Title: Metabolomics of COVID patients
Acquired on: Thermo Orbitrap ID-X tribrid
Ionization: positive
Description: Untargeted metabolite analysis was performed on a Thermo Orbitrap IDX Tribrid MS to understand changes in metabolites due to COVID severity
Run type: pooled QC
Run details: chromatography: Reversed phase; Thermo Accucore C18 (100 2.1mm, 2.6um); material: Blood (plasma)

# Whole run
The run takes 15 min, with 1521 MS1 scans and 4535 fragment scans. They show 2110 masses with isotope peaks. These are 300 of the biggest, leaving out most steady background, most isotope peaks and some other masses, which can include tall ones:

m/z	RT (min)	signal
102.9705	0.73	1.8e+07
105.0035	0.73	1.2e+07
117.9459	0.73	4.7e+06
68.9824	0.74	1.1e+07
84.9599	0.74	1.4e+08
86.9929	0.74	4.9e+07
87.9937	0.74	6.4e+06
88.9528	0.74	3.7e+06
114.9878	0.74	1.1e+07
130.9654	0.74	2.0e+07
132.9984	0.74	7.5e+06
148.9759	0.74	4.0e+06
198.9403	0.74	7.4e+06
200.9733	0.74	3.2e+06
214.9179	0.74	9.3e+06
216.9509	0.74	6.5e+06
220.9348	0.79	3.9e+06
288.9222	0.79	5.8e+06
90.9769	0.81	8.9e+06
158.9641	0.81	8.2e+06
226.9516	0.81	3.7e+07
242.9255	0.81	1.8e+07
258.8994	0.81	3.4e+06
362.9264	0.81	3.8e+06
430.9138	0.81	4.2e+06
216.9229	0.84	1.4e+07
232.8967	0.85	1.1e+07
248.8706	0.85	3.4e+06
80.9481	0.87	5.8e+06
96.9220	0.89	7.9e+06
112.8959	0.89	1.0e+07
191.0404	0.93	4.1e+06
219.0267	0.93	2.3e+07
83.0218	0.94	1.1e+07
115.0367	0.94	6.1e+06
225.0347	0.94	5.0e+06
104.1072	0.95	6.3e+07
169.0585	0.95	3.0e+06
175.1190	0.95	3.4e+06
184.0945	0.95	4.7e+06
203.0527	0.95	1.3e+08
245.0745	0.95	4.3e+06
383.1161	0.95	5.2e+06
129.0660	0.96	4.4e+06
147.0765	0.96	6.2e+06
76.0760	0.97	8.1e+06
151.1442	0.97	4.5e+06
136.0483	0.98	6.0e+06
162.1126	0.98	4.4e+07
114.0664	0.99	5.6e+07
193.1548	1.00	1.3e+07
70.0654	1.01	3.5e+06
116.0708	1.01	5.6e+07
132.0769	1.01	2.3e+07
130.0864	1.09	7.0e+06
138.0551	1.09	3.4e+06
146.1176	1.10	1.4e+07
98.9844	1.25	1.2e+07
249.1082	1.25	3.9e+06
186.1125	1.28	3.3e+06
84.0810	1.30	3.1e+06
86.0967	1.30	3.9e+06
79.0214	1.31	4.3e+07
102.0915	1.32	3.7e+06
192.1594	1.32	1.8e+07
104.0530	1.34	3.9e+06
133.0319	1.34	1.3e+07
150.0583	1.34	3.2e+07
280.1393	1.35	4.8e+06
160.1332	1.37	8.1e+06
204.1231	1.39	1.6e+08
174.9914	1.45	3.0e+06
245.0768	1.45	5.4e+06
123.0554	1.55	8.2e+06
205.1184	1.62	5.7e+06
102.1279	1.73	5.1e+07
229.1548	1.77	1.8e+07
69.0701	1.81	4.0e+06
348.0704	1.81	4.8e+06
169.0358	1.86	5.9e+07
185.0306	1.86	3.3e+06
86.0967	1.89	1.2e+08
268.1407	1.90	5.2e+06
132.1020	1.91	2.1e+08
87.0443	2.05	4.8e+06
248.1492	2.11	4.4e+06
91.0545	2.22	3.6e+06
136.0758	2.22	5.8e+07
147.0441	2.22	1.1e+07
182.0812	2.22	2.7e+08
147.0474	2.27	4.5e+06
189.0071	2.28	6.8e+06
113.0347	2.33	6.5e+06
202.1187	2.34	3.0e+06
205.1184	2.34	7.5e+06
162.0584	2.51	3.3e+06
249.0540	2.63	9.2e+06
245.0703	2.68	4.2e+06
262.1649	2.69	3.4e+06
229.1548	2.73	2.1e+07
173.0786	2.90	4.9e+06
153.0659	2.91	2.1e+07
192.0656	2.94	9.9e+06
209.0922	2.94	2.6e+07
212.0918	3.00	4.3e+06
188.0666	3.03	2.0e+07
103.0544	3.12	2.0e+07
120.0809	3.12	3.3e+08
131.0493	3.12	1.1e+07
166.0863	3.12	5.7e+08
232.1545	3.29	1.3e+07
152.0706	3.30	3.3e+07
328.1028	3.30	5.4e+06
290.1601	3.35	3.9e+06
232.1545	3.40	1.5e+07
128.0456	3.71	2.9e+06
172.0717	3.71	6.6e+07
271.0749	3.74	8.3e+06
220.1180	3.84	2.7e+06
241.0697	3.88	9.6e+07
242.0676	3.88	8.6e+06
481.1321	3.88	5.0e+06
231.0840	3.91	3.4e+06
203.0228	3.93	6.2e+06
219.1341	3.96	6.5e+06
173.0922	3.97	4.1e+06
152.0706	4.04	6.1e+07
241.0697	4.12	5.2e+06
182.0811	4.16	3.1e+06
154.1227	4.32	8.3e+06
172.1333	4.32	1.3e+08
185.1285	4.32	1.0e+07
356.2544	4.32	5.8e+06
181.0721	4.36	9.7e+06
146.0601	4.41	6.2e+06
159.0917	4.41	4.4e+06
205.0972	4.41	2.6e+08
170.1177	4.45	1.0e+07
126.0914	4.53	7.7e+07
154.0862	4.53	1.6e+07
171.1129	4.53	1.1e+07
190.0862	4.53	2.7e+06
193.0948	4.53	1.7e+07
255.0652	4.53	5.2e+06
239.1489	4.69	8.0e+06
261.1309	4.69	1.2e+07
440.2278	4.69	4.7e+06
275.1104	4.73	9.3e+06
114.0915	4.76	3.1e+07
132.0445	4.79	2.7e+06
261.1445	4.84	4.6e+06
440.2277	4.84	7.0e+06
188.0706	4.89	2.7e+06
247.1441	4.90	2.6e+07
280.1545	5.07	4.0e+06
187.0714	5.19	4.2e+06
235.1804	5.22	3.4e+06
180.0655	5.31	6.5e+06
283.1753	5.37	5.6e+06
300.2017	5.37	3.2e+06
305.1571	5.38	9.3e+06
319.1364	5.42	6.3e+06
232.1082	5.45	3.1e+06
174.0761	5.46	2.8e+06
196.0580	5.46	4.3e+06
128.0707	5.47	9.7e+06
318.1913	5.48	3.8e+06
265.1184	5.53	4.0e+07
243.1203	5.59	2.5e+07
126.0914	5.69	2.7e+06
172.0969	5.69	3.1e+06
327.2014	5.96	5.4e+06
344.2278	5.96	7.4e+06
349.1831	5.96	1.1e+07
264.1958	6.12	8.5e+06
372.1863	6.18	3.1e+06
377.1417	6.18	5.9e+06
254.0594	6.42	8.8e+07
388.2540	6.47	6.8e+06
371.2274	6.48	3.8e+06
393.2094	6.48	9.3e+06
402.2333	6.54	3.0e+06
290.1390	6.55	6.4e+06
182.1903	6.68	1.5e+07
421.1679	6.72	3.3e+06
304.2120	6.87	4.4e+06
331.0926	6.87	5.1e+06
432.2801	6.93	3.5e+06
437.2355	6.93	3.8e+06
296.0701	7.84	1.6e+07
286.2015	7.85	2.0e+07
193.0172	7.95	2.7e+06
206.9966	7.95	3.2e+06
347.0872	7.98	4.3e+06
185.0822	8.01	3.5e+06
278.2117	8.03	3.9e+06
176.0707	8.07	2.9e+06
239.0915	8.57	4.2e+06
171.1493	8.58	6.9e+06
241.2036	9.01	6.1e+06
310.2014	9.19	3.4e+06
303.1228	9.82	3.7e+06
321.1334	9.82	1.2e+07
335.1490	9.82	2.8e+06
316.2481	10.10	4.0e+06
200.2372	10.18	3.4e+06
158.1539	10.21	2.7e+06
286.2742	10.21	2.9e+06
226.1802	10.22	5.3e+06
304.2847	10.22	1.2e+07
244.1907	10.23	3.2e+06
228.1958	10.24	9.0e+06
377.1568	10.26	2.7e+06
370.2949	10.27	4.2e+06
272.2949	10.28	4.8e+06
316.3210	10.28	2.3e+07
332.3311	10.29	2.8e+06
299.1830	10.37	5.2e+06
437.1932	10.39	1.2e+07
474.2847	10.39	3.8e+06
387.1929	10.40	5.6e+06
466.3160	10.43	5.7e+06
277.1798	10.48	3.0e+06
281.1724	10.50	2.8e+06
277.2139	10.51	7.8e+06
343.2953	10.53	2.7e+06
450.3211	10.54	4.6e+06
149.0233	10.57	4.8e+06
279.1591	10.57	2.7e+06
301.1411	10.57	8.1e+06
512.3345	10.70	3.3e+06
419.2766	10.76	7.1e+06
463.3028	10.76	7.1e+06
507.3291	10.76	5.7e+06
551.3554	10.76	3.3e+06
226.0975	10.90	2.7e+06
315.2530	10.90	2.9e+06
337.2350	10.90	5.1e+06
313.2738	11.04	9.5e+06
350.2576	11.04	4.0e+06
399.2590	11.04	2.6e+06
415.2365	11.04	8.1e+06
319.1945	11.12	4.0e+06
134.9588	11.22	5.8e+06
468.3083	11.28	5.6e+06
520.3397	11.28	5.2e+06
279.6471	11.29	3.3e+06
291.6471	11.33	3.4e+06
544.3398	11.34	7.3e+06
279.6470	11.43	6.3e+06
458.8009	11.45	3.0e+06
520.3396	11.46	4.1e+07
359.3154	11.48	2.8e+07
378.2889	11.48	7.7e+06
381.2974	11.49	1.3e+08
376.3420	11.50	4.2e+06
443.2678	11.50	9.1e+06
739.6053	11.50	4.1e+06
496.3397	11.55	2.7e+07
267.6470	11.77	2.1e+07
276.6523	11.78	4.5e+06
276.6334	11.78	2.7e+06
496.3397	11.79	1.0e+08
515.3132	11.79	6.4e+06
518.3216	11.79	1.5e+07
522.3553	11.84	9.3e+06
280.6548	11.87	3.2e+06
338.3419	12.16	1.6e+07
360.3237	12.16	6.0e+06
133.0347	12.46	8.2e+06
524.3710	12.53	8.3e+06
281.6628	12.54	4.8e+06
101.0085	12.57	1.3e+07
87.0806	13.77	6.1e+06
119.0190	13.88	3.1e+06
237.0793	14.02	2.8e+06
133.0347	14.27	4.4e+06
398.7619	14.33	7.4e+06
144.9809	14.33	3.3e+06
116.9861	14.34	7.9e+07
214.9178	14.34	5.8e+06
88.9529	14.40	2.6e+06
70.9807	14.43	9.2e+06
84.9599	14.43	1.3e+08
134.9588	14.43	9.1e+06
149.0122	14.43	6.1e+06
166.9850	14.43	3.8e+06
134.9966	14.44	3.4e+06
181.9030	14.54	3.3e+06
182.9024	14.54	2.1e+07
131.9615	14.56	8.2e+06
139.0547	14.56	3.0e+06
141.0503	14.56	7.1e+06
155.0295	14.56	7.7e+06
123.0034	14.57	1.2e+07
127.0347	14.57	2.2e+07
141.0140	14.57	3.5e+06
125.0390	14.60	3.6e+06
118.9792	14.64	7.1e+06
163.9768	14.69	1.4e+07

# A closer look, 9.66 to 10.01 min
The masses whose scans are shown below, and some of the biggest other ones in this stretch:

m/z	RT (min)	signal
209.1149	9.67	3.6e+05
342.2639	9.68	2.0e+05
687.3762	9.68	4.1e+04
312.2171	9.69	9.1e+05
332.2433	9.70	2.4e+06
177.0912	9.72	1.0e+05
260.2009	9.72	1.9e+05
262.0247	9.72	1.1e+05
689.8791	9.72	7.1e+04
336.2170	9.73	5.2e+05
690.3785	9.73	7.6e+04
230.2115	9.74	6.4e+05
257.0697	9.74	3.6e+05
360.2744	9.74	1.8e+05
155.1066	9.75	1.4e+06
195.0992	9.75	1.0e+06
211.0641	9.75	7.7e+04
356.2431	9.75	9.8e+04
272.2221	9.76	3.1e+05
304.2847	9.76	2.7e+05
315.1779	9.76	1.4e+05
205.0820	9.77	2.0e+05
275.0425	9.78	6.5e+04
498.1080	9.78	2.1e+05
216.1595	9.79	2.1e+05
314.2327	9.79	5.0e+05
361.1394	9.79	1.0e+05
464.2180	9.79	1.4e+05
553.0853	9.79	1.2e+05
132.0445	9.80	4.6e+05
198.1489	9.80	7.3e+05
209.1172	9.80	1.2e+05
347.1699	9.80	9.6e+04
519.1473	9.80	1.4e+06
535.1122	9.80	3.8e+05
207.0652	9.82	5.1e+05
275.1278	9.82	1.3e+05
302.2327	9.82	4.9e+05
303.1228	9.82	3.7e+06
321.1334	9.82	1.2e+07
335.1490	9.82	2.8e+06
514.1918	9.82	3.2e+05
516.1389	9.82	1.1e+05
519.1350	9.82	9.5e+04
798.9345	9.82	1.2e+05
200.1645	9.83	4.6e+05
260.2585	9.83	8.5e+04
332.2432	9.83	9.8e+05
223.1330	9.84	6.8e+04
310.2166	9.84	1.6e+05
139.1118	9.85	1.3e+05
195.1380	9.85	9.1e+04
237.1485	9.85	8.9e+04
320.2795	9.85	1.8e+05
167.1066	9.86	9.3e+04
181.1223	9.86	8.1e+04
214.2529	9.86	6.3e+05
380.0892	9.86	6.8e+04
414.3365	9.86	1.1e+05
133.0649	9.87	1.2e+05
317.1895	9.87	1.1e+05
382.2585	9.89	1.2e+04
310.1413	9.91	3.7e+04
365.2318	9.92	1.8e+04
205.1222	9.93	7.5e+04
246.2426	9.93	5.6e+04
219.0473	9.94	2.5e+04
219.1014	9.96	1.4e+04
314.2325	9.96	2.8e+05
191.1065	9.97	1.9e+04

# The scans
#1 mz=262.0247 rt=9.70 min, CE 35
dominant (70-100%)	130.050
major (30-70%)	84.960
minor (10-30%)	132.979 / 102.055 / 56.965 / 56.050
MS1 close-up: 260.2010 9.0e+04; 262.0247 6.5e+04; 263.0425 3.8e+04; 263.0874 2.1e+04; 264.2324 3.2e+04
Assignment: Low-mass fragments fit 102.055 C4H8NO2+, 56.050 C3H6N+. No formula scored well. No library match.

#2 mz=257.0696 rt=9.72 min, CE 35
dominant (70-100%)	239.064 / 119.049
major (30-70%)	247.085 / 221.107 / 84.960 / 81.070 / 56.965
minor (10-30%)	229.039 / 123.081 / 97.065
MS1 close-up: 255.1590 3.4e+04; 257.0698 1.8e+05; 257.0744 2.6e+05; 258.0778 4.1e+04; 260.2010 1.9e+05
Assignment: Low-mass fragments fit 123.081 C8H11O+, 97.065 C6H9O+, 81.070 C6H9+. No formula scored well. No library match. The spectrum may be mixed.

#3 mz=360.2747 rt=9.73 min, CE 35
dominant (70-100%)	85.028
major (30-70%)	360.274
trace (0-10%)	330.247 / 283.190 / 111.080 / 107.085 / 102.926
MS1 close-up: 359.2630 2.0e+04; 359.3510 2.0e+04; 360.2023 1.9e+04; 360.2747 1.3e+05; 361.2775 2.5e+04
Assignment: The ion is C19H38NO5+. Likely class: Fatty Acyls.

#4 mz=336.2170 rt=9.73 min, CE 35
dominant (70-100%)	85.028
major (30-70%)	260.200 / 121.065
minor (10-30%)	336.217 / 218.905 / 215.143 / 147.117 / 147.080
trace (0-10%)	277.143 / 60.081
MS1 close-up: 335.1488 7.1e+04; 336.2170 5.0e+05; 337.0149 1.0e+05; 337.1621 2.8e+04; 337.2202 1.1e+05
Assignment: Tentative composition C19H30NO4+.

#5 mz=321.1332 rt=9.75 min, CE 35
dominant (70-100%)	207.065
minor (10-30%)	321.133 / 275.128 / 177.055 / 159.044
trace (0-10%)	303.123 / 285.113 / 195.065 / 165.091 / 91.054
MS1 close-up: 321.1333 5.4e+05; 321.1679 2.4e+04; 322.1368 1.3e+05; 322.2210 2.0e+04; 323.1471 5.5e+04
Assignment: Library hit: mycophenolic acid; C17H20O6; [M+H]+; COc1c(C)c2c(c(O)c1CC=C(C)CCC(=O)O)C(=O)OC2.

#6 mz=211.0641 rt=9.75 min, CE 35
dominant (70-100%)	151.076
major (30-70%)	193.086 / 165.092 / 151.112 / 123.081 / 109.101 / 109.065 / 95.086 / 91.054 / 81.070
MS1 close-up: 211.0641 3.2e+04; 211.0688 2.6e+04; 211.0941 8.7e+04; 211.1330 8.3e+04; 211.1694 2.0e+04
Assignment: Low-mass fragments fit 123.081 C8H11O+, 109.065 C7H9O+, 95.086 C7H11+, 91.054 C7H7+, 81.070 C6H9+. Commonly read as 91.054 (benzyl or tropylium), though other structures fit. No formula scored well. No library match. The spectrum may be mixed.

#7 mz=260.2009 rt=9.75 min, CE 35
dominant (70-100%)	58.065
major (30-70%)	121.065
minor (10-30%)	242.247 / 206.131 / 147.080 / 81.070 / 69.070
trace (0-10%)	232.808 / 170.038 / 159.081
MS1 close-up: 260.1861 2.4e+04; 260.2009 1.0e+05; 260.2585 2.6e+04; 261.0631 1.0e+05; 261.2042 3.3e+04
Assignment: Elutes with scan 4, which has this ion among its fragments, so it may be a piece formed before the scan. Without that clue: The ion is C17H26NO+.

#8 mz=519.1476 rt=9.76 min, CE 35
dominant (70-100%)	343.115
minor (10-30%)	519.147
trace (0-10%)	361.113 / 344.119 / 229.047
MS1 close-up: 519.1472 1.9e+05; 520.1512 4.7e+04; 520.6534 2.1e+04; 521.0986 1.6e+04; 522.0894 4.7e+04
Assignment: Ion C23H28NaO12+, likely [M+Na]+ of C23H28O12; structure open.
Structure candidates for C23H28O12 [M+Na]+, most likely first: mycophenolic acid acyl glucuronide, COc1c(C)c2c(c(O)c1CC=C(C)CCC(=O)OC1OC(C(=O)O)C(O)C(O)C1O)C(=O)OC2 43%; mycophenolic acid glucuronide, COc1c(C)c2c(c(OC3OC(C(=O)O)C(O)C(O)C3O)c1CC=C(C)CCC(=O)O)C(=O)OC2 37%; none of these 20%

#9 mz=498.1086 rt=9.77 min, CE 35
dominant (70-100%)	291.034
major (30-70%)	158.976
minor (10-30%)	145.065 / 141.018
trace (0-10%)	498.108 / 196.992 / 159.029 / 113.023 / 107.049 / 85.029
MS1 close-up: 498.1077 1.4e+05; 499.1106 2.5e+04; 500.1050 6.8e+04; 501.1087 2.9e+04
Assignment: Low-mass fragments fit 141.018 C6H5O4+, 113.023 C5H5O3+, 107.049 C7H7O+, 85.029 C4H5O2+. No formula scored well. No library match.

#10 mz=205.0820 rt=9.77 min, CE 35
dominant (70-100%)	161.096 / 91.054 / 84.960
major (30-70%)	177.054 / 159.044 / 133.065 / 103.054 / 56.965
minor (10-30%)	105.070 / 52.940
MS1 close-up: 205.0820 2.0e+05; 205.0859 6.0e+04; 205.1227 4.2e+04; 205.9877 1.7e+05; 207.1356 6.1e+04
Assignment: The ion is C7H13N2O5+. This scan alone may not settle the call. Much of the strong signal is not assigned to this ion.

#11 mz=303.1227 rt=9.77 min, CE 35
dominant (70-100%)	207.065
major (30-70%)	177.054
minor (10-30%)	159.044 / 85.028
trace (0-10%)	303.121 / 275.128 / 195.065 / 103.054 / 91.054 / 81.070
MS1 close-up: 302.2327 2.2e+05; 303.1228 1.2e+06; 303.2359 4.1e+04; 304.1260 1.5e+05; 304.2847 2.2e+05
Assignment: Comes out with scan 5, and the two masses fit one molecule, C17H20O6, as [M+H]+ there and [M+H-H2O]+ here. That would make the ion C17H19O5+.

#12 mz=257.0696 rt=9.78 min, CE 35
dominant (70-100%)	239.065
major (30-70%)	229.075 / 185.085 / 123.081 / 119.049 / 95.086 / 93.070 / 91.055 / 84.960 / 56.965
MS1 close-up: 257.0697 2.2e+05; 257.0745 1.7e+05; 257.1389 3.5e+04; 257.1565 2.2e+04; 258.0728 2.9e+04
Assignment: Neutral losses: CO to 229.075. Low-mass fragments fit 123.081 C8H11O+, 95.086 C7H11+, 93.070 C7H9+, 91.055 C7H7+. Commonly read as 91.055 (benzyl or tropylium), though other structures fit. No formula scored well. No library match. The spectrum may be mixed.

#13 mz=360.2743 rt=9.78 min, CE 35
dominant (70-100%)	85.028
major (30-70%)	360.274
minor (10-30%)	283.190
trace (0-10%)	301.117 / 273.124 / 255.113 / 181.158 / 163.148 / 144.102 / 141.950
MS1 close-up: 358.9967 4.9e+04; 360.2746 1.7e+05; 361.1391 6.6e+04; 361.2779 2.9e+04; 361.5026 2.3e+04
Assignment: [M+H]+ of CAR 12:0;O, C19H37NO5 (rule-based lipid annotation).

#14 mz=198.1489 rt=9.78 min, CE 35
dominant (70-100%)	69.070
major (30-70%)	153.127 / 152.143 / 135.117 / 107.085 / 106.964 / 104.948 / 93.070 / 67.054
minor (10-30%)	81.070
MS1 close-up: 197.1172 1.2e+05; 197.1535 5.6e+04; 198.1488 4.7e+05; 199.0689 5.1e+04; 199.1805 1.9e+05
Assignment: The ion is C11H20NO2+.
Structure candidates, most likely first: azacyclododecane-2,12-dione, O=C1CCCCCCCCCC(=O)N1 as [M+H]+ 9%; 11-amino-11-oxoundecanoic acid, NC(=O)CCCCCCCCCC(=O)O as [M+H-H2O]+ (in silico) 3%; none of these 88%

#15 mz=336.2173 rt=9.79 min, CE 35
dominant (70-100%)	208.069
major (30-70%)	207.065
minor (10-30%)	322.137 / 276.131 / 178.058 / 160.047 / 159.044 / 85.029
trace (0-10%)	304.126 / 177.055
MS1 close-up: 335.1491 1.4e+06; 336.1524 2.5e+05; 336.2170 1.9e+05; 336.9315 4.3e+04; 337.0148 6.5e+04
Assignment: Tentative composition C19H30NO4+. This scan alone may not settle the call. Much of the strong signal is not assigned to this ion. The spectrum may be mixed.

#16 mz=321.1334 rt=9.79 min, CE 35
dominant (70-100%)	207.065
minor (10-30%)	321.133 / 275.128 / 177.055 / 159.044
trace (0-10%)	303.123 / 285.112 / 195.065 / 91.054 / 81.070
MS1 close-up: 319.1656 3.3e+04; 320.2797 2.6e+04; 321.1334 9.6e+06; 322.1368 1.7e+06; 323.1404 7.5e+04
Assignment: [M+H]+, C17H20O6, C(CC(C)=CCc1c(O)c2c(c(C)c1OC)COC2=O)C(=O)O, mycophenolic acid [level 2]

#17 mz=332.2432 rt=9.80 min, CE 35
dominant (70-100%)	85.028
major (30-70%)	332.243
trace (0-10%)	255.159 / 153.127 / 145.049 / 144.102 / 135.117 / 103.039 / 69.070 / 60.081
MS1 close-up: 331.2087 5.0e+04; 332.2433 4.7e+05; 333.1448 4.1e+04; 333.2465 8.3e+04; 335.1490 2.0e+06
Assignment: [M+H]+ of CAR 10:0;O, C17H33NO5 (rule-based lipid annotation). The places of the oxygens and of any double bond are not determined.

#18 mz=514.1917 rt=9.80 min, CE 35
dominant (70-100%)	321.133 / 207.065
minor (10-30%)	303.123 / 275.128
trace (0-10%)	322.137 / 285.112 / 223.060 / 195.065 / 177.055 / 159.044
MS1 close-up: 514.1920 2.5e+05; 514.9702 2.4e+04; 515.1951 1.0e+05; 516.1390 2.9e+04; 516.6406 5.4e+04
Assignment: Appears at about the same time as scan 8, and together they fit one molecule, C23H28O12, as [M+Na]+ there and [M+NH4]+ here. Likely mycophenolic acid acyl glucuronide, COc1c(C)c2c(c(O)c1CC=C(C)CCC(=O)OC1OC(C(=O)O)C(O)C(O)C1O)C(=O)OC2 or a close isomer (C23H28O12, [M+NH4]+). Likely class: Organooxygen compounds.

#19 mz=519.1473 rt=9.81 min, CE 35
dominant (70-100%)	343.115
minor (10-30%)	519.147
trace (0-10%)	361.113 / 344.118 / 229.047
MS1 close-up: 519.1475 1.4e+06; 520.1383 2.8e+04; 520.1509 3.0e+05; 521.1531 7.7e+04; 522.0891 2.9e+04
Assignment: Elutes with scan 18, and the two masses fit one molecule, C23H28O12, as [M+NH4]+ there and [M+Na]+ here. That would make the ion C23H28NaO12+.
Structure candidates for C23H28O12 [M+Na]+, most likely first: mycophenolic acid acyl glucuronide, COc1c(C)c2c(c(O)c1CC=C(C)CCC(=O)OC1OC(C(=O)O)C(O)C(O)C1O)C(=O)OC2 43%; mycophenolic acid glucuronide, COc1c(C)c2c(c(OC3OC(C(=O)O)C(O)C(O)C3O)c1CC=C(C)CCC(=O)O)C(=O)OC2 37%; none of these 20%

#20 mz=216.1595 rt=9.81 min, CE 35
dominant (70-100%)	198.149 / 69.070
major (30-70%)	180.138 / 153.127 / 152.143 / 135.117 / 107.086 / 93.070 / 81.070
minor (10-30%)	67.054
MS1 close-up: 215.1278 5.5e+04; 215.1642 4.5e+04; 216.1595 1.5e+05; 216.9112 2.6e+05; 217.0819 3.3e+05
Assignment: Ion C11H22NO3+, likely [M+H]+ of C11H21NO3; structure open.
Structure candidates for C11H21NO3 [M+H]+, most likely first: 11-amino-11-oxoundecanoic acid, NC(=O)CCCCCCCCCC(=O)O (in silico) 18%; none of these 82%

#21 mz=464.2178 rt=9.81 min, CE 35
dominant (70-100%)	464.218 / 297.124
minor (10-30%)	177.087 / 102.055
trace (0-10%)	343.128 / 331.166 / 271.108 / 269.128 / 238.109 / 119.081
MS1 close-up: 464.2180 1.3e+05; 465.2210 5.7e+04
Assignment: Ion C26H30N3O5+, likely [M+H]+ of C26H29N3O5; structure open.

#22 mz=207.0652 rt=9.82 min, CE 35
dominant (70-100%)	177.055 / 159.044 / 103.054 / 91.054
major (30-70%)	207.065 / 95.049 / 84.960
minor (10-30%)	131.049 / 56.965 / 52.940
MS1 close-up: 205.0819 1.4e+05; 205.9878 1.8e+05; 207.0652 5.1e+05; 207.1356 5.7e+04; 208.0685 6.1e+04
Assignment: Elutes with scan 5, whose fragments include this mass, so it may be a piece formed before the scan. From this scan alone: The ion is C11H11O4+.

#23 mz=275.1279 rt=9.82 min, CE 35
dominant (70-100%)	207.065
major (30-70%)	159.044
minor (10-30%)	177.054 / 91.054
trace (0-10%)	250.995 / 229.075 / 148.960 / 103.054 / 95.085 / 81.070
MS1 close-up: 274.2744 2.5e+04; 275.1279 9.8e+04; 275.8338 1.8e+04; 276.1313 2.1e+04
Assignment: Elutes with scan 5, whose fragments include this mass, so it may be a piece formed before the scan. From this scan alone: The ion is C16H19O4+. Likely class: Isocoumarans.

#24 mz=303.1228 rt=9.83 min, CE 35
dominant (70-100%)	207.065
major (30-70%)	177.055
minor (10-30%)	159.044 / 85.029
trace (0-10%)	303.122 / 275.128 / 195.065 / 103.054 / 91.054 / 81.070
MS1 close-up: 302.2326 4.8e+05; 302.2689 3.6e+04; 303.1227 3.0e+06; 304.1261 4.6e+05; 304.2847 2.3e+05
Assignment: Elutes with scan 5, and together they fit one molecule, C17H20O6, as [M+H]+ there and [M+H-H2O]+ here. So this ion is probably C17H19O5+.

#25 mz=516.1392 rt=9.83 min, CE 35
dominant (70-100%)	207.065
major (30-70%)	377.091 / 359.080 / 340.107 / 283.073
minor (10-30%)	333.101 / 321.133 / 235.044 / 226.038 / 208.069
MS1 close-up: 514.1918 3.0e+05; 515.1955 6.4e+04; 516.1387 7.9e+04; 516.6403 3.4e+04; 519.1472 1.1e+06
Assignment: Best formula C16H23F2N5O12 as [M+H]+; not identified further.

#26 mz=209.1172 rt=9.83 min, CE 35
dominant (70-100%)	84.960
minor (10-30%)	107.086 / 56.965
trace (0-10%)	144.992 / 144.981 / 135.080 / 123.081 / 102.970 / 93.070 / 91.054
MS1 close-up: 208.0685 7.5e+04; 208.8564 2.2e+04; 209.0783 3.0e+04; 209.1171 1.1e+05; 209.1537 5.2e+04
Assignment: The ion is C12H17O3+. This ion alone may not settle the call. Much of the strong signal is not assigned to this ion.

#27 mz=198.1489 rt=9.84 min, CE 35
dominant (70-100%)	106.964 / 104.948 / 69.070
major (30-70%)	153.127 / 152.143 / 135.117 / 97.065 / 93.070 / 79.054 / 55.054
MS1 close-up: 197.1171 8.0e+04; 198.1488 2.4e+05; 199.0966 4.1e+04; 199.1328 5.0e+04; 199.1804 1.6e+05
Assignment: Appears at about the same time as scan 20, and the two masses fit one molecule, C11H21NO3, as [M+H]+ there and [M+H-H2O]+ here. The ion is then C11H20NO2+.
Structure candidates, most likely first: azacyclododecane-2,12-dione, O=C1CCCCCCCCCC(=O)N1 as [M+H]+ 9%; 11-amino-11-oxoundecanoic acid, NC(=O)CCCCCCCCCC(=O)O as [M+H-H2O]+ (in silico) 3%; none of these 88%

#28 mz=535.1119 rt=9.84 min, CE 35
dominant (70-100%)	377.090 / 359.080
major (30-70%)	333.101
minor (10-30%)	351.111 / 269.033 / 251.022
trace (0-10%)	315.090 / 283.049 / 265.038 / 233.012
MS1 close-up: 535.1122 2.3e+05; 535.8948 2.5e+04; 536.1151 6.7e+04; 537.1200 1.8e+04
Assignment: Neutral losses: C6H8O6 to 359.080. Candidate ion formulas, none certain: C21H27O14S+, score 0.13. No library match.

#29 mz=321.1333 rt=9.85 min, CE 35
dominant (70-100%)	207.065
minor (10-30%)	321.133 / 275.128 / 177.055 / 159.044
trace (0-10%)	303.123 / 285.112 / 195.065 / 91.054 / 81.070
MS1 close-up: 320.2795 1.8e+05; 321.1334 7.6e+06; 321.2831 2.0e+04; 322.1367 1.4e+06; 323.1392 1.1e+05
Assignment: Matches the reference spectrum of mycophenolic acid. Formula C17H20O6, ion [M+H]+, structure O=C(O)CCC(C)=CCc1c(O)c2c(c(C)c1OC)COC2=O.

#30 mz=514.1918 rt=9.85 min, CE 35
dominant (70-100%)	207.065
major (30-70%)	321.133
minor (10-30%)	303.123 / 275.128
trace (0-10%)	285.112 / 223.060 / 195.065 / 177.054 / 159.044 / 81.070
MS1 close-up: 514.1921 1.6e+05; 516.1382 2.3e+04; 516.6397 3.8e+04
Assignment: Comes out with scan 8, and the two masses fit one molecule, C23H28O12, as [M+Na]+ there and [M+NH4]+ here. Tentatively mycophenolic acid acyl glucuronide, COc1c(C)c2c(c(O)c1CC=C(C)CCC(=O)OC1OC(C(=O)O)C(O)C(O)C1O)C(=O)OC2 or a related isomer (C23H28O12, [M+NH4]+). Likely class: Organooxygen compounds.

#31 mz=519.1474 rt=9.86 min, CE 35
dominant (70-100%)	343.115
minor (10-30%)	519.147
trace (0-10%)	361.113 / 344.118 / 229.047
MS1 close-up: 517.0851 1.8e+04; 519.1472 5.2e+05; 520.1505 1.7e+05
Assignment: Appears at about the same time as scan 18, and the two masses fit one molecule, C23H28O12, as [M+NH4]+ there and [M+Na]+ here. So this ion is probably C23H28NaO12+.
Structure candidates for C23H28O12 [M+Na]+, most likely first: mycophenolic acid acyl glucuronide, COc1c(C)c2c(c(O)c1CC=C(C)CCC(=O)OC1OC(C(=O)O)C(O)C(O)C1O)C(=O)OC2 43%; mycophenolic acid glucuronide, COc1c(C)c2c(c(OC3OC(C(=O)O)C(O)C(O)C3O)c1CC=C(C)CCC(=O)O)C(=O)OC2 37%; none of these 20%

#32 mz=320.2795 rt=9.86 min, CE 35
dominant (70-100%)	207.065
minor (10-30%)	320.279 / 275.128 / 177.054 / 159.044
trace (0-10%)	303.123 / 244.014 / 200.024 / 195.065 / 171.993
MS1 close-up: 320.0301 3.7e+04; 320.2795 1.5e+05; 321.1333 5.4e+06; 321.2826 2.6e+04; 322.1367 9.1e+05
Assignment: Tentative composition C17H38NO4+. This spectrum alone may not be enough to confirm it. Much of the strong signal is not assigned to this ion.

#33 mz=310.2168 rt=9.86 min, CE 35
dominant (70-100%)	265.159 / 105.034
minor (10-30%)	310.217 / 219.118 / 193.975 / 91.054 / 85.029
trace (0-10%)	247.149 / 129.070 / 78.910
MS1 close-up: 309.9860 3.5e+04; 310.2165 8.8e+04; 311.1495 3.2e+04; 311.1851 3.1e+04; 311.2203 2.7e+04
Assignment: The ion is C21H28NO+. Likely class: Benzene and substituted derivatives.

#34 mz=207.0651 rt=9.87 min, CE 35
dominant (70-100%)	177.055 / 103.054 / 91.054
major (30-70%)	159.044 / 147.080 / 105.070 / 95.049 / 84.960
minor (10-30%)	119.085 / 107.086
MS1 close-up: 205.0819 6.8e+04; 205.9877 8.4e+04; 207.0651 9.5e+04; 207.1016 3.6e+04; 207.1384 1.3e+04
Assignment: Elutes with scan 5, which has this ion among its fragments, so it may be a piece formed before the scan. Without that clue: The ion is C11H11O4+.

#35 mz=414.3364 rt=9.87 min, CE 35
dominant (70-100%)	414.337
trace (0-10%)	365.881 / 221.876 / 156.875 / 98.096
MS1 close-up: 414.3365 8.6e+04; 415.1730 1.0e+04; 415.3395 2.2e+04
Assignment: Tentative composition C27H44NO2+.

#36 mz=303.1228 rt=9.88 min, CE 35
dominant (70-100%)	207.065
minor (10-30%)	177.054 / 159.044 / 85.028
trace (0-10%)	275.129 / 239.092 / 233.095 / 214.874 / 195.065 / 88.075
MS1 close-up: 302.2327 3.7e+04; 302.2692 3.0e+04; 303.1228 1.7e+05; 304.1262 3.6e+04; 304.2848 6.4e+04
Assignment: Elutes with scan 5, and together they fit one molecule, C17H20O6, as [M+H]+ there and [M+H-H2O]+ here. So this ion is probably C17H19O5+.

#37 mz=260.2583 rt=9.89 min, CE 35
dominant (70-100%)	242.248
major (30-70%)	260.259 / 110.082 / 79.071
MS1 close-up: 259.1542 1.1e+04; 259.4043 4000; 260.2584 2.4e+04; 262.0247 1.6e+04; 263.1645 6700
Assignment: Neutral losses: H2O to 242.248. Ion C15H34NO2+, likely [M+H]+ of C15H33NO2; structure open.

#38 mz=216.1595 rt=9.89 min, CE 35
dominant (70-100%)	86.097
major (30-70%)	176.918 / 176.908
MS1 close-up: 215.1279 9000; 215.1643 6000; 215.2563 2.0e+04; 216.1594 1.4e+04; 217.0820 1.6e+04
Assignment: Ion C11H22NO3+, likely [M+H]+ of C11H21NO3; structure open.
Structure candidates for C11H21NO3 [M+H]+, most likely first: Ethyl 3-(N-butylacetamido)propionate, CCCCN(CCC(=O)OCC)C(C)=O 32%; none of these 68%

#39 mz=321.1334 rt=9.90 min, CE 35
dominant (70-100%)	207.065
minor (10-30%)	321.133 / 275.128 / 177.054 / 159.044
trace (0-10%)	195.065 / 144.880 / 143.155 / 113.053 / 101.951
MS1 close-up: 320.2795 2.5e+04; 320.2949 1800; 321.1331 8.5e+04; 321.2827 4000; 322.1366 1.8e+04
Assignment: The ion is C17H21O6+. Likely class: Isocoumarans.

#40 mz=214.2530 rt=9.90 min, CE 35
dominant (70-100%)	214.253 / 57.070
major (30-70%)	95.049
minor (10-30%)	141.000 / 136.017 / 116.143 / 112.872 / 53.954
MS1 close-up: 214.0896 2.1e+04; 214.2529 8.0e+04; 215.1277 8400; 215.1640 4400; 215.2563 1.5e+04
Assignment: The ion is C14H32N+.

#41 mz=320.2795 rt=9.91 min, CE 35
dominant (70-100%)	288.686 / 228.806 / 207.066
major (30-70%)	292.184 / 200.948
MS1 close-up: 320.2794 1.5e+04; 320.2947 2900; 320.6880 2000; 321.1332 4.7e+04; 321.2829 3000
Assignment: Tentative composition C17H38NO4+. This ion alone may not settle the call. Much of the strong signal is not assigned to this ion.

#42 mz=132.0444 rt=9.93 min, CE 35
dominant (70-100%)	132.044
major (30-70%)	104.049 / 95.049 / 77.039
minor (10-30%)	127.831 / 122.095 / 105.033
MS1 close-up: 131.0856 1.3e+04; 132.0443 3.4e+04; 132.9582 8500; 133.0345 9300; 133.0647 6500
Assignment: Neutral losses: HCN to 105.033, CO to 104.049. The ion is C8H6NO+.

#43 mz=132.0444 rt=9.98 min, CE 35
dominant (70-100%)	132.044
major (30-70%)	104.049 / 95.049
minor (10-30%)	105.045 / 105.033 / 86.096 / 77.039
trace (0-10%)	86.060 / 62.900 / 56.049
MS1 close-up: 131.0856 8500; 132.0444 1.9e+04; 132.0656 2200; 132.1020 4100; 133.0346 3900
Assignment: Neutral losses: HCN to 105.033, CO to 104.049. The ion is C8H6NO+. This scan alone may not settle the call.

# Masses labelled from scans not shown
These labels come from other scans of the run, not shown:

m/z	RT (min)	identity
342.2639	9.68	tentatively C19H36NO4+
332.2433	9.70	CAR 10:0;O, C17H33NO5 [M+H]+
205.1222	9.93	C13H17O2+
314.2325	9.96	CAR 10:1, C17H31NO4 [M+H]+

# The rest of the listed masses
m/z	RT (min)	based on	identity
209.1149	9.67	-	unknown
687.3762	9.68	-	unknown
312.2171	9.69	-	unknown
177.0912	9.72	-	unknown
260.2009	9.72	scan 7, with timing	C17H26NO+, probably an in-source fragment of the molecule that gives 336.2170 (tentatively C19H30NO4+)
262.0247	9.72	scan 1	unknown
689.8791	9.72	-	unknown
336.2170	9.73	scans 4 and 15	tentatively C19H30NO4+
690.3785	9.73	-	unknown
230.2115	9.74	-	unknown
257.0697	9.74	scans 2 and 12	unknown
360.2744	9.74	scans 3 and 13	CAR 12:0;O, C19H37NO5 [M+H]+
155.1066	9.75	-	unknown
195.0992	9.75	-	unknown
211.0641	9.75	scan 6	unknown
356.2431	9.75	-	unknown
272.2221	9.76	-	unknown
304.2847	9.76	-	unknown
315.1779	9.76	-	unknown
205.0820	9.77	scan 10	probably C7H13N2O5+ (the spectrum may be mixed)
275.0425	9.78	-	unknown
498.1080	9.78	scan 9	unknown
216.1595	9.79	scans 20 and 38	probably C11H21NO3 [M+H]+
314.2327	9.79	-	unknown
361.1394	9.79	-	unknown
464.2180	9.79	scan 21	probably C26H29N3O5 [M+H]+
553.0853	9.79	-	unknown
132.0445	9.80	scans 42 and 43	C8H6NO+
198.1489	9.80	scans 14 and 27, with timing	probably [M+H-H2O]+ of the molecule that gives 216.1595 (C11H21NO3)
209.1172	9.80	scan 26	probably C12H17O3+ (the spectrum may be mixed)
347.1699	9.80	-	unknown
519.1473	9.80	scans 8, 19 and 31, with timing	probably [M+Na]+ of the molecule that gives 514.1918 (likely mycophenolic acid acyl glucuronide or an isomer)
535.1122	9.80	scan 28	unknown
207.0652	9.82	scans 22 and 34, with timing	C11H11O4+, probably an in-source fragment of the molecule that gives 321.1334 (putatively mycophenolic acid)
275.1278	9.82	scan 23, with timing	C16H19O4+, probably an in-source fragment of the molecule that gives 321.1334 (putatively mycophenolic acid)
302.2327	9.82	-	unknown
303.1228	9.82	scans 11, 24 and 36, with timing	probably [M+H-H2O]+ of the molecule that gives 321.1334 (putatively mycophenolic acid)
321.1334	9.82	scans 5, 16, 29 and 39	putatively mycophenolic acid, C17H20O6 [M+H]+
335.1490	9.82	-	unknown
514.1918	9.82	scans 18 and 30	likely mycophenolic acid acyl glucuronide or an isomer, C23H28O12 [M+NH4]+
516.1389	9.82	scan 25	probably C16H23F2N5O12 [M+H]+
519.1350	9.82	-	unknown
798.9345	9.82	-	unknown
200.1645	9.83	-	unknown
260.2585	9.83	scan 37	probably C15H33NO2 [M+H]+
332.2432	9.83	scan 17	CAR 10:0;O, C17H33NO5 [M+H]+
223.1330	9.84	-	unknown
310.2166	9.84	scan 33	C21H28NO+
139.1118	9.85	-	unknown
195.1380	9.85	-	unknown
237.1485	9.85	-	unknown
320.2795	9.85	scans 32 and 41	tentatively C17H38NO4+ (the spectrum may be mixed)
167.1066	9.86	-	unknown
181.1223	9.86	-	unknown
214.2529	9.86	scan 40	probably C14H32N+
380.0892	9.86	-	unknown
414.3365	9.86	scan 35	tentatively C27H44NO2+
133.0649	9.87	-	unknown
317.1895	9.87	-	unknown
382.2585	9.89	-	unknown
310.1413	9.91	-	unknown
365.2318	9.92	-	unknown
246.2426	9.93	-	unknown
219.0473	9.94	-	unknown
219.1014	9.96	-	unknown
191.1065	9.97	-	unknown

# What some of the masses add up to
- At 9.79 min, 2 masses probably come from one molecule, C11H21NO3: 216.1595 [M+H]+ and 198.1489 [M+H-H2O]+.
- At 9.82 min, 4 masses probably come from one molecule, putatively mycophenolic acid (C17H20O6): 321.1334 [M+H]+, 303.1228 [M+H-H2O]+, 207.0652 fragment and 275.1278 fragment.
- At 9.82 min, 2 masses probably come from one molecule, likely mycophenolic acid acyl glucuronide or an isomer (C23H28O12): 514.1918 [M+NH4]+ and 519.1473 [M+Na]+.